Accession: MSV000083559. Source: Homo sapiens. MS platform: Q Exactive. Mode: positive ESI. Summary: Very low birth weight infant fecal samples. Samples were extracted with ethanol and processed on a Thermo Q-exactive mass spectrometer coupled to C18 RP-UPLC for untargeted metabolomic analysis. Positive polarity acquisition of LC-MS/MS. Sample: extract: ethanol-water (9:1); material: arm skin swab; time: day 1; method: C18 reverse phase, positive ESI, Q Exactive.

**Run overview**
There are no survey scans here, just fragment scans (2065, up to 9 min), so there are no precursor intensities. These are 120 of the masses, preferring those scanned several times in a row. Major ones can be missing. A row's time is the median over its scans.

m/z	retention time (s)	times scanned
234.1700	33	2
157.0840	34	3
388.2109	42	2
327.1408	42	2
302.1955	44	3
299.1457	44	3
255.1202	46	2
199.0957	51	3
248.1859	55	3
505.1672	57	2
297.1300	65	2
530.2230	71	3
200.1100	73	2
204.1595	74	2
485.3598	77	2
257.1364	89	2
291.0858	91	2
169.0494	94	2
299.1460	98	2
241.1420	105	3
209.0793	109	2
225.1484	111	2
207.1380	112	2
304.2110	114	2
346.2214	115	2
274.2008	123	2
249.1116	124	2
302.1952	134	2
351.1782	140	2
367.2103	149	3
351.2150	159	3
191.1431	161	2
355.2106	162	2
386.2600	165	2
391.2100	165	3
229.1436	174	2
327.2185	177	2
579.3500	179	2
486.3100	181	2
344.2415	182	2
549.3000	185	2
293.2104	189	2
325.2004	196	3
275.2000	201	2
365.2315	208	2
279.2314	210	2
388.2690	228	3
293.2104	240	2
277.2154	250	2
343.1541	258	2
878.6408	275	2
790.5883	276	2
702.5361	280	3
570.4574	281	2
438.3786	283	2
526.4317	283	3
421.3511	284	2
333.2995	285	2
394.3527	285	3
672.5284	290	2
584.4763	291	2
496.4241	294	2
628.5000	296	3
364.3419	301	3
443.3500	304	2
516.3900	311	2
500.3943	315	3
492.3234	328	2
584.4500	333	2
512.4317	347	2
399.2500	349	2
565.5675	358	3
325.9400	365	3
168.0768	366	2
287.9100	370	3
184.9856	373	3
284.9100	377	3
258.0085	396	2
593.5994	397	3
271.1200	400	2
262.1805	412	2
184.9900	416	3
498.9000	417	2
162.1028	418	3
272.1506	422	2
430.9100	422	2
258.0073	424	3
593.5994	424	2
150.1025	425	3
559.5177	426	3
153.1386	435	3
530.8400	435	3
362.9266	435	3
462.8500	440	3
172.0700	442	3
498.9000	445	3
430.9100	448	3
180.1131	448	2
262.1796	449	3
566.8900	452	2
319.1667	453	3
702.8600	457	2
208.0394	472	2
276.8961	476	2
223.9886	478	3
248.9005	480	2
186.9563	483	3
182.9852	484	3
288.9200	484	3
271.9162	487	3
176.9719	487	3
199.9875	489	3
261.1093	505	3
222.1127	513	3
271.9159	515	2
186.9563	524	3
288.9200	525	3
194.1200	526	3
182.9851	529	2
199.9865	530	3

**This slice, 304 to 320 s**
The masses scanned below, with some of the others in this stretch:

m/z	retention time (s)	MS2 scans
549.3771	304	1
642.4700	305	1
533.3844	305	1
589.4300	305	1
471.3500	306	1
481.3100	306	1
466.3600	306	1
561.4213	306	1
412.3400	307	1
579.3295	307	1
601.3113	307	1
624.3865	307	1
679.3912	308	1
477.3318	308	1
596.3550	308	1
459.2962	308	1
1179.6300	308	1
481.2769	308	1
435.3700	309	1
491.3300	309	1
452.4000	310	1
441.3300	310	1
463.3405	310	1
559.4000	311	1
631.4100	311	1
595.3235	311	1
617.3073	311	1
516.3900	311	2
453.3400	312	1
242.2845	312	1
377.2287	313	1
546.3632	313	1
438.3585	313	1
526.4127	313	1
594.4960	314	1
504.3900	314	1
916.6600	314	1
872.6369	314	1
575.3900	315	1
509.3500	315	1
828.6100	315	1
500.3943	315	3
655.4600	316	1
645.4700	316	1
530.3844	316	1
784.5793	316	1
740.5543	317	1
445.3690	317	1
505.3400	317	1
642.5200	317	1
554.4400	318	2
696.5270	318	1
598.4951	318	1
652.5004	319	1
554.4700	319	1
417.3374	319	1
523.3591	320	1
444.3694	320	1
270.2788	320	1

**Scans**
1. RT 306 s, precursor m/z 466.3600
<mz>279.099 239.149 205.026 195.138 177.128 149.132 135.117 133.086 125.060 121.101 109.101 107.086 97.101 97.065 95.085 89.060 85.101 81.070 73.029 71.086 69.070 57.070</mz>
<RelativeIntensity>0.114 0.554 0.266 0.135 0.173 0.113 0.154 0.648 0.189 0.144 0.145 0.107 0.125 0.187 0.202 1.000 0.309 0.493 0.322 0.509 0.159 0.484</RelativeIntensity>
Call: By mass alone: 89.060 C4H9O2+, 81.070 C6H9+, 73.029 C3H5O2+, 71.086 C5H11+, 57.070 C4H9+.

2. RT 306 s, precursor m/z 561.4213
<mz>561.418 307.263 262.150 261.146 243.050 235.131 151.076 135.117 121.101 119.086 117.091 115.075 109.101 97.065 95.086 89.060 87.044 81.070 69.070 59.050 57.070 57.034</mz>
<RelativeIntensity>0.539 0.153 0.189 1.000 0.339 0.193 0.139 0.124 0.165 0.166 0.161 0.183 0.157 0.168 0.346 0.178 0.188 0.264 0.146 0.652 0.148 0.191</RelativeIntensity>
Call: By mass alone: 95.086 C7H11+, 87.044 C4H7O2+, 81.070 C6H9+, 59.050 C3H7O+, 57.034 C3H5O+.

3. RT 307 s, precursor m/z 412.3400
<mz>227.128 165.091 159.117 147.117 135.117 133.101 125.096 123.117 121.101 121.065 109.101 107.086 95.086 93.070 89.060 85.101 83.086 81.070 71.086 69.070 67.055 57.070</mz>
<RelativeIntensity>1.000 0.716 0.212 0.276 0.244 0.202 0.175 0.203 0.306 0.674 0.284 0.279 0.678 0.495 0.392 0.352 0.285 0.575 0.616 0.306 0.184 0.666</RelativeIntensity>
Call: C24H46NO4+; most likely C24H42O4 as [M+NH4]+. No structure assigned. Estimated probability 0.95.
Structure candidates for C24H42O4 [M+NH4]+, most likely first: 16% 2-[2-(2-dodecoxyethoxy)ethoxy]ethoxybenzene, CCCCCCCCCCCCOCCOCCOCCOc1ccccc1; 84% not listed

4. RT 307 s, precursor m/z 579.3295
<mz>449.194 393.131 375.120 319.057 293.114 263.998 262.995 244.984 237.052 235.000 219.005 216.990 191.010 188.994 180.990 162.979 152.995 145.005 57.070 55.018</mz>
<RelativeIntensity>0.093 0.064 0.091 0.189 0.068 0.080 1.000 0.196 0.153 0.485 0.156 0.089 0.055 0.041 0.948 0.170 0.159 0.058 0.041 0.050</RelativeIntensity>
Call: Tentative composition C28H52O10P+. Estimated probability 0.67.

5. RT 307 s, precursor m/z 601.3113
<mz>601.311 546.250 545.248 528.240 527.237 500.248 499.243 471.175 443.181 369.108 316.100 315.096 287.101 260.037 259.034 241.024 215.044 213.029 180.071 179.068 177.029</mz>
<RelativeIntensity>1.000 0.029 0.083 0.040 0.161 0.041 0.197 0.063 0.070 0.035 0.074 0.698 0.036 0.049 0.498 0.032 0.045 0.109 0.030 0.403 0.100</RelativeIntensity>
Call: Losses from the precursor: C4H8 to 545.248. C28H51NaO10P+; most likely C28H51O10P as [M+Na]+. No structure assigned. Estimated probability 0.84.

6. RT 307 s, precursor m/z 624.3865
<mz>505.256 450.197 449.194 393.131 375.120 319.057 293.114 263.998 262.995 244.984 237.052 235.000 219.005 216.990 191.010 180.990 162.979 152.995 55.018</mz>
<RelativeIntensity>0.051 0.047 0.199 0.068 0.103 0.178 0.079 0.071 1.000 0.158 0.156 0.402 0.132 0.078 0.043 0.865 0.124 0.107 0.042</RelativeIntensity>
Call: Tentative composition C30H59NO10P+. Estimated probability 0.67.

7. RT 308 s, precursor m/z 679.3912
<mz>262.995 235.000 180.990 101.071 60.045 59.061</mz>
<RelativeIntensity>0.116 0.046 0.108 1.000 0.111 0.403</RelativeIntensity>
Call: By mass alone: 101.071 C4H9N2O+, 60.045 C2H6NO+, 59.061 C2H7N2+.

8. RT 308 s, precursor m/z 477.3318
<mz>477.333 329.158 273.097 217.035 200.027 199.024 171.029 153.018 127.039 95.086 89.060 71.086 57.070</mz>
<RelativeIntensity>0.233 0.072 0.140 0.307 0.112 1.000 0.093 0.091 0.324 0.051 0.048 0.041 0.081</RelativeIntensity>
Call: By mass alone: 95.086 C7H11+, 57.070 C4H9+.

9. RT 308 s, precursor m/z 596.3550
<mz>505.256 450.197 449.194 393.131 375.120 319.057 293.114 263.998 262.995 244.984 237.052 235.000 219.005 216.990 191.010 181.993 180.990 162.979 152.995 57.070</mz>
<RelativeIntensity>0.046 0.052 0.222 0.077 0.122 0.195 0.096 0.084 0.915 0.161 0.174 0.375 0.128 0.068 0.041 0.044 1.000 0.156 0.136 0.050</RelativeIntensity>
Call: Comes out with scan 5, and together they fit one molecule, C28H51O10P, as [M+Na]+ there and [M+NH4]+ here. The ion is then C28H55NO10P+.
Structure candidates for C28H51O10P [M+NH4]+, most likely first: 16% CCCCOC(=O)CC(C(=O)OCCCC)P(=O)(OCCCC)C(CC(=O)OCCCC)C(=O)OCCCC (in silico); 84% not listed

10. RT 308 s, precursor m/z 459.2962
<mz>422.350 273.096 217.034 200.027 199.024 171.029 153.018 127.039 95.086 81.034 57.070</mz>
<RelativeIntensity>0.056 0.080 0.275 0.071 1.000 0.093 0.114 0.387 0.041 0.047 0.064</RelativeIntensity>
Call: C24H43O8+; most likely C24H42O8 as [M+H]+. No structure assigned. Estimated probability 0.85. Likely class: Carboxylic acids and derivatives. This scan alone may not settle the call.
Structure candidates for C24H42O8 [M+H]+, most likely first: 30% tetrabutyl butane-1,2,3,4-tetracarboxylate, CCCCOC(=O)CC(C(=O)OCCCC)C(CC(=O)OCCCC)C(=O)OCCCC; 10% tetrakis(2-methylpropyl) butane-1,2,3,4-tetracarboxylate, CC(C)COC(=O)CC(C(=O)OCC(C)C)C(CC(=O)OCC(C)C)C(=O)OCC(C)C; 4% tetrabutan-2-yl butane-1,2,3,4-tetracarboxylate, CCC(C)OC(=O)CC(C(=O)OC(C)CC)C(CC(=O)OC(C)CC)C(=O)OC(C)CC; 3% tetratert-butyl butane-1,2,3,4-tetracarboxylate, CC(C)(C)OC(=O)CC(C(=O)OC(C)(C)C)C(CC(=O)OC(C)(C)C)C(=O)OC(C)(C)C; 53% not listed

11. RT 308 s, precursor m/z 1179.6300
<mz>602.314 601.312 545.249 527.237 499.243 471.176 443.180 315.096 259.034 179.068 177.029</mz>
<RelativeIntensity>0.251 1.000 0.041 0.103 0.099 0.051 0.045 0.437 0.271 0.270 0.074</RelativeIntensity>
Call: Elutes with scan 5, and together they fit one molecule, C28H51O10P, as [M+Na]+ there and [2M+Na]+ here. The ion is then C56H102NaO20P2+.

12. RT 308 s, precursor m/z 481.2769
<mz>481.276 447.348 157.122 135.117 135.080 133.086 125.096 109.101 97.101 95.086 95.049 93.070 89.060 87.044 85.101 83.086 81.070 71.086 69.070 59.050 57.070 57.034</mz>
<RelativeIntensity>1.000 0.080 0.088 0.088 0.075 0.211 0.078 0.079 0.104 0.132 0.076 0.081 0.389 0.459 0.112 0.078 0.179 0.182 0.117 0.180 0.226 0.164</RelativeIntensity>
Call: Appears at about the same time as scan 10, and together they fit one molecule, C24H42O8, as [M+H]+ there and [M+Na]+ here. That would make the ion C24H42NaO8+.

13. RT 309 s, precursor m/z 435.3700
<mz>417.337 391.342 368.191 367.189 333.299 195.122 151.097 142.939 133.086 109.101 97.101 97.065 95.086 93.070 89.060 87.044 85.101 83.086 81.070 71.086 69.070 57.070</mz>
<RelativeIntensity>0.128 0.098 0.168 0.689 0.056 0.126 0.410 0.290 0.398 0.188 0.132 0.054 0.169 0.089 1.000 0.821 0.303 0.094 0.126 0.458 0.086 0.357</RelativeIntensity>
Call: Tentative composition C24H51O6+. Estimated probability 0.55.
Structure candidates for C24H50O6 [M+H]+, most likely first: 43% CCCCCCCCCCCCCCOCCOCCOCCOCCOCCO; 57% not listed

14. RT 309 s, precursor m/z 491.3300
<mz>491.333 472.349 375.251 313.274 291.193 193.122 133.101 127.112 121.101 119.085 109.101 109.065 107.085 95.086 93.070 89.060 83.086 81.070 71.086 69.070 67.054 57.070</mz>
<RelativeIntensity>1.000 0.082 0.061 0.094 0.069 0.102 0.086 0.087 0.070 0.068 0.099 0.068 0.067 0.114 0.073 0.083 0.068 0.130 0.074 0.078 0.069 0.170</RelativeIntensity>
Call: By mass alone: 133.101 C10H13+, 109.101 C8H13+, 95.086 C7H11+, 81.070 C6H9+, 57.070 C4H9+.

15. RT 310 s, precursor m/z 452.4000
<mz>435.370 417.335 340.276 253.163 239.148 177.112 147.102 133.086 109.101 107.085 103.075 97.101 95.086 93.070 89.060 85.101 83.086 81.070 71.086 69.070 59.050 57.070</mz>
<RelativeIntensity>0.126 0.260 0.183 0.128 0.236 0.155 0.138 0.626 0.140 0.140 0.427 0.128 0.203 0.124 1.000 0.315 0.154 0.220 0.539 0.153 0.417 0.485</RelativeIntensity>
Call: By mass alone: 89.060 C4H9O2+, 85.101 C6H13+, 71.086 C5H11+, 59.050 C3H7O+, 57.070 C4H9+.

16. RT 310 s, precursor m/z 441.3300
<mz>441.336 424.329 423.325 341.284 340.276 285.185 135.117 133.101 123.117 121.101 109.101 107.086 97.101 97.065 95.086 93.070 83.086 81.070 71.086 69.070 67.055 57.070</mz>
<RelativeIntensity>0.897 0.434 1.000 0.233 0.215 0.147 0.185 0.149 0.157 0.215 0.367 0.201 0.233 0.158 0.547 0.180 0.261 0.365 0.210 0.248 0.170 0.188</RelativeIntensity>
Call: By mass alone: 109.101 C8H13+, 95.086 C7H11+, 83.086 C6H11+, 81.070 C6H9+, 69.070 C5H9+.

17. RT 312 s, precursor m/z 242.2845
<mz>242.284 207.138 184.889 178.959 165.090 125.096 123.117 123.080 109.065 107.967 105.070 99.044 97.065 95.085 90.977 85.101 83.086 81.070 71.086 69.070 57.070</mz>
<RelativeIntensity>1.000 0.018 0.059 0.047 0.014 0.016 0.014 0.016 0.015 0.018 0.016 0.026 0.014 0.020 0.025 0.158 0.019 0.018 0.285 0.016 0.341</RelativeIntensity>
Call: Composition C16H36N+; not identified further. Estimated probability 1.00.

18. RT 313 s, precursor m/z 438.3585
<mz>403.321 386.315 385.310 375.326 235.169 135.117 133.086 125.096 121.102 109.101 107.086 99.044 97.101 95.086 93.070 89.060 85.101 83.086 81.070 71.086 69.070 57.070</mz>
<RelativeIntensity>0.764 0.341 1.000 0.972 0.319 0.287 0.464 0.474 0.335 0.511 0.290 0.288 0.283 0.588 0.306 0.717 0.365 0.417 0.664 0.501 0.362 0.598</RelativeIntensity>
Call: C26H48NO4+; most likely C26H44O4 as [M+NH4]+. No structure assigned. Estimated probability 0.97.

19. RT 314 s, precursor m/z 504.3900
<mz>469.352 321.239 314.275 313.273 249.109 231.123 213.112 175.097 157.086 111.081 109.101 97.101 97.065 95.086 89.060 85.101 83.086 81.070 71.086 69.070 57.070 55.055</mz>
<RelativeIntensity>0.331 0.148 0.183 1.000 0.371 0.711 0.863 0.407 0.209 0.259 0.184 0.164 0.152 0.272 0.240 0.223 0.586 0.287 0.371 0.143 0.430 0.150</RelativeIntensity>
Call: C27H54NO7+; most likely C27H50O7 as [M+NH4]+. No structure assigned. Estimated probability 0.98. Likely class: Glycerolipids.

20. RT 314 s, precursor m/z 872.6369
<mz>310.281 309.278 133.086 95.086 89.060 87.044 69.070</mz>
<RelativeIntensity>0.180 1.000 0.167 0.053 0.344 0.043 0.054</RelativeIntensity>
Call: C44H90NO15+; most likely C44H86O15 as [M+NH4]+. No structure assigned. Estimated probability 0.91.
Structure candidates for C44H86O15 [M+NH4]+, most likely first: 20% CCCCCCCCC=CCCCCCCCC(=O)OCCOCCOCCOCCOCCOCCOCCOCCOCCOCCOCCOCCOCCO (in silico); 80% not listed

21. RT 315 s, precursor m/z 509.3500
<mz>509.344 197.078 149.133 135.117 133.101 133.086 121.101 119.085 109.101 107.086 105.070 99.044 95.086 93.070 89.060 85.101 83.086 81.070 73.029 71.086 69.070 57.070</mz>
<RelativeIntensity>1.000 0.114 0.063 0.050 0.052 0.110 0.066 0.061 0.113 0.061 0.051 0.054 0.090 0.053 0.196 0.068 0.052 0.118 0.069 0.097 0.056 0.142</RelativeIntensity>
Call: By mass alone: 109.101 C8H13+, 89.060 C4H9O2+, 81.070 C6H9+, 71.086 C5H11+, 57.070 C4H9+. Ranked ion formulas (unconfirmed): C29H49O7+ 0.11.

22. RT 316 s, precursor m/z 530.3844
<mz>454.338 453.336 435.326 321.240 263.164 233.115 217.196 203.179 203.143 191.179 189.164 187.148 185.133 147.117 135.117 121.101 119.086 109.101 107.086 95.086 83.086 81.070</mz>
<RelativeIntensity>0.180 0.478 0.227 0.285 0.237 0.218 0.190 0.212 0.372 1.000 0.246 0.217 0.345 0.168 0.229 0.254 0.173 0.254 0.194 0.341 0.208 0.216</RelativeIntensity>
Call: C32H52NO5+; most likely C32H48O5 as [M+NH4]+. No structure assigned. Estimated probability 0.95.

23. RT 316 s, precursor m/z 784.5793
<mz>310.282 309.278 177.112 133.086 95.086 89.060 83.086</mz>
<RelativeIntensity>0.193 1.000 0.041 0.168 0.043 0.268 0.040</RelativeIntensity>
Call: C40H82NO13+; most likely C40H78O13 as [M+NH4]+. No structure assigned. Estimated probability 0.98.
Structure candidates for C40H78O13 [M+NH4]+, most likely first: 20% CCCCCCCCC=CCCCCCCCC(=O)OCCOCCOCCOCCOCCOCCOCCOCCOCCOCCOCCO (in silico); 80% not listed

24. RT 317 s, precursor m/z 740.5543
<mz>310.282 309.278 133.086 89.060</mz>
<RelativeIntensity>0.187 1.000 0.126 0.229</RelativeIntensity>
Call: C38H78NO12+; most likely C38H74O12 as [M+NH4]+. No structure assigned. Estimated probability 1.00. Likely class: Fatty Acyls.
Structure candidates for C38H74O12 [M+NH4]+, most likely first: 22% CCCCCCCCC=CCCCCCCCC(=O)OCCOCCOCCOCCOCCOCCOCCOCCOCCOCCO (in silico); 78% not listed

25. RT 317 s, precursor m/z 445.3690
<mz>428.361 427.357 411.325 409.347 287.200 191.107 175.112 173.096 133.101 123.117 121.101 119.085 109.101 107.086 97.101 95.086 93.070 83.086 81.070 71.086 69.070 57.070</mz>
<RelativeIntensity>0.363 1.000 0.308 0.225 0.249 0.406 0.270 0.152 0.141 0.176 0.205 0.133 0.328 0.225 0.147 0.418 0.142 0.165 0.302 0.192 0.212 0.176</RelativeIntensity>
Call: C29H49O3+; most likely C29H48O3 as [M+H]+. No structure assigned. Estimated probability 0.96. Likely class: Steroids and steroid derivatives.

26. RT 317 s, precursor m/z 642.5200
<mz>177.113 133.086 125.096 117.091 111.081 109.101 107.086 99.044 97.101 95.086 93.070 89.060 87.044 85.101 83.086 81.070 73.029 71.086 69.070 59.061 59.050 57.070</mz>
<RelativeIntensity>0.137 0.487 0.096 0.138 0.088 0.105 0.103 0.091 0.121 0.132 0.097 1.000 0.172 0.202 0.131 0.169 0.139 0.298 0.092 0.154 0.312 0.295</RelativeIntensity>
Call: C33H72NO10+; most likely C33H68O10 as [M+NH4]+. No structure assigned. Estimated probability 0.93.

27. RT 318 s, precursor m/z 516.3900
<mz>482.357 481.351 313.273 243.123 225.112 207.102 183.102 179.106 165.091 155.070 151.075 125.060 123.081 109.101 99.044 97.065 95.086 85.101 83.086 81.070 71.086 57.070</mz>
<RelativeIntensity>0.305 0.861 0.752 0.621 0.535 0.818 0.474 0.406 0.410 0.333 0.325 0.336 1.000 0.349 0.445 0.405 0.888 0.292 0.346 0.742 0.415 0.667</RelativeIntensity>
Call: Losses from the precursor: H2O + NH3 to 481.351. Tentative composition C28H54NO7+.

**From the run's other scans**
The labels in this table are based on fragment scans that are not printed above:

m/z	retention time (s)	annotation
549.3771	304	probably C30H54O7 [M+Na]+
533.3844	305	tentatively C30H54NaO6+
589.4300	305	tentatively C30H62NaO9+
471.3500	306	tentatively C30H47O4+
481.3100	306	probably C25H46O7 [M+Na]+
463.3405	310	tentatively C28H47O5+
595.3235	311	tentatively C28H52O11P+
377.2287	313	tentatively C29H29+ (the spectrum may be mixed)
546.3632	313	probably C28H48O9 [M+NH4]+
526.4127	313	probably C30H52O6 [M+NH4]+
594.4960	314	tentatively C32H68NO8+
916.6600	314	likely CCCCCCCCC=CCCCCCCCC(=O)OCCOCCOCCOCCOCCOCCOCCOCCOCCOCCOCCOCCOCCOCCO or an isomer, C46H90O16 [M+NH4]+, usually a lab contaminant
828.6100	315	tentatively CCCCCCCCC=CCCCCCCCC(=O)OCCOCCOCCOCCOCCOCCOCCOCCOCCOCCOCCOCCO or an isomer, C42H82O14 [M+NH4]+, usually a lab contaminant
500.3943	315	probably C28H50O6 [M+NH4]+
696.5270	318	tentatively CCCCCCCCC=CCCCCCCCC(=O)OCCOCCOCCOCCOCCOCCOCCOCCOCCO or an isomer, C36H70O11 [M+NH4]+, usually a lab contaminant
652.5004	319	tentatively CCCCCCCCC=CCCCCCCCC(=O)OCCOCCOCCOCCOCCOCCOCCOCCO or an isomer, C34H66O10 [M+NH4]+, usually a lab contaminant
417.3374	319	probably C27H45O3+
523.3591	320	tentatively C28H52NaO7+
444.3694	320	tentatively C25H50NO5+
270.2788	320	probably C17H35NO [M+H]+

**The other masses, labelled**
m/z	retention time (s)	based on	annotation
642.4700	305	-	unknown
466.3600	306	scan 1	unknown
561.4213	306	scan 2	unknown
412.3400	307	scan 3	probably C24H42O4 [M+NH4]+
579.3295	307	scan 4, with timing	probably [M+H]+ of the molecule that gives 596.3550 (C28H51O10P)
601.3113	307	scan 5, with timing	probably [M+Na]+ of the molecule that gives 596.3550 (C28H51O10P)
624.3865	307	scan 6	tentatively C30H59NO10P+
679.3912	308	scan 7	unknown
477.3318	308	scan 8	unknown
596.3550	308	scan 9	probably C28H51O10P [M+NH4]+
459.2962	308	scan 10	probably C24H42O8 [M+H]+
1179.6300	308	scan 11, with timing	probably [2M+Na]+ of the molecule that gives 596.3550 (C28H51O10P)
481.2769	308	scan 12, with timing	probably [M+Na]+ of the molecule that gives 459.2962 (C24H42O8)
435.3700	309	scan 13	tentatively C24H51O6+
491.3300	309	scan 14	unknown
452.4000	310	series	probably a PEG-type polymer or detergent, one of a series with steps of C2H4O
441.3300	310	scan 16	unknown
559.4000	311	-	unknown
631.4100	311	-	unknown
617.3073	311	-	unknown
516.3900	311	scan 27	tentatively C28H54NO7+
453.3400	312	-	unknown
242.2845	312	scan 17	C16H36N+
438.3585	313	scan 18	probably C26H44O4 [M+NH4]+
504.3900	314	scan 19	probably C27H50O7 [M+NH4]+
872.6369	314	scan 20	probably C44H86O15 [M+NH4]+, in a PEG-type series, so probably a contaminant
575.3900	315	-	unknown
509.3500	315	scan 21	unknown
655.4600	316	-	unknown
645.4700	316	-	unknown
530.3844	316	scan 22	probably C32H48O5 [M+NH4]+
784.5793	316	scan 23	probably C40H78O13 [M+NH4]+, in a PEG-type series, so probably a contaminant
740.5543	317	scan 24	probably C38H74O12 [M+NH4]+, in a PEG-type series, so probably a contaminant
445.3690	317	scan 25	probably C29H48O3 [M+H]+
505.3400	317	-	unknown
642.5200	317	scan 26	probably C33H68O10 [M+NH4]+
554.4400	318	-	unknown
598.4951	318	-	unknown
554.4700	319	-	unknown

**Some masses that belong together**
- At 308 s, 4 masses probably come from one molecule, C28H51O10P: 596.3550 [M+NH4]+, 579.3295 [M+H]+, 601.3113 [M+Na]+ and 1179.6300 [2M+Na]+.
- At 308 s, 2 masses probably come from one molecule, C24H42O8: 459.2962 [M+H]+ and 481.2769 [M+Na]+.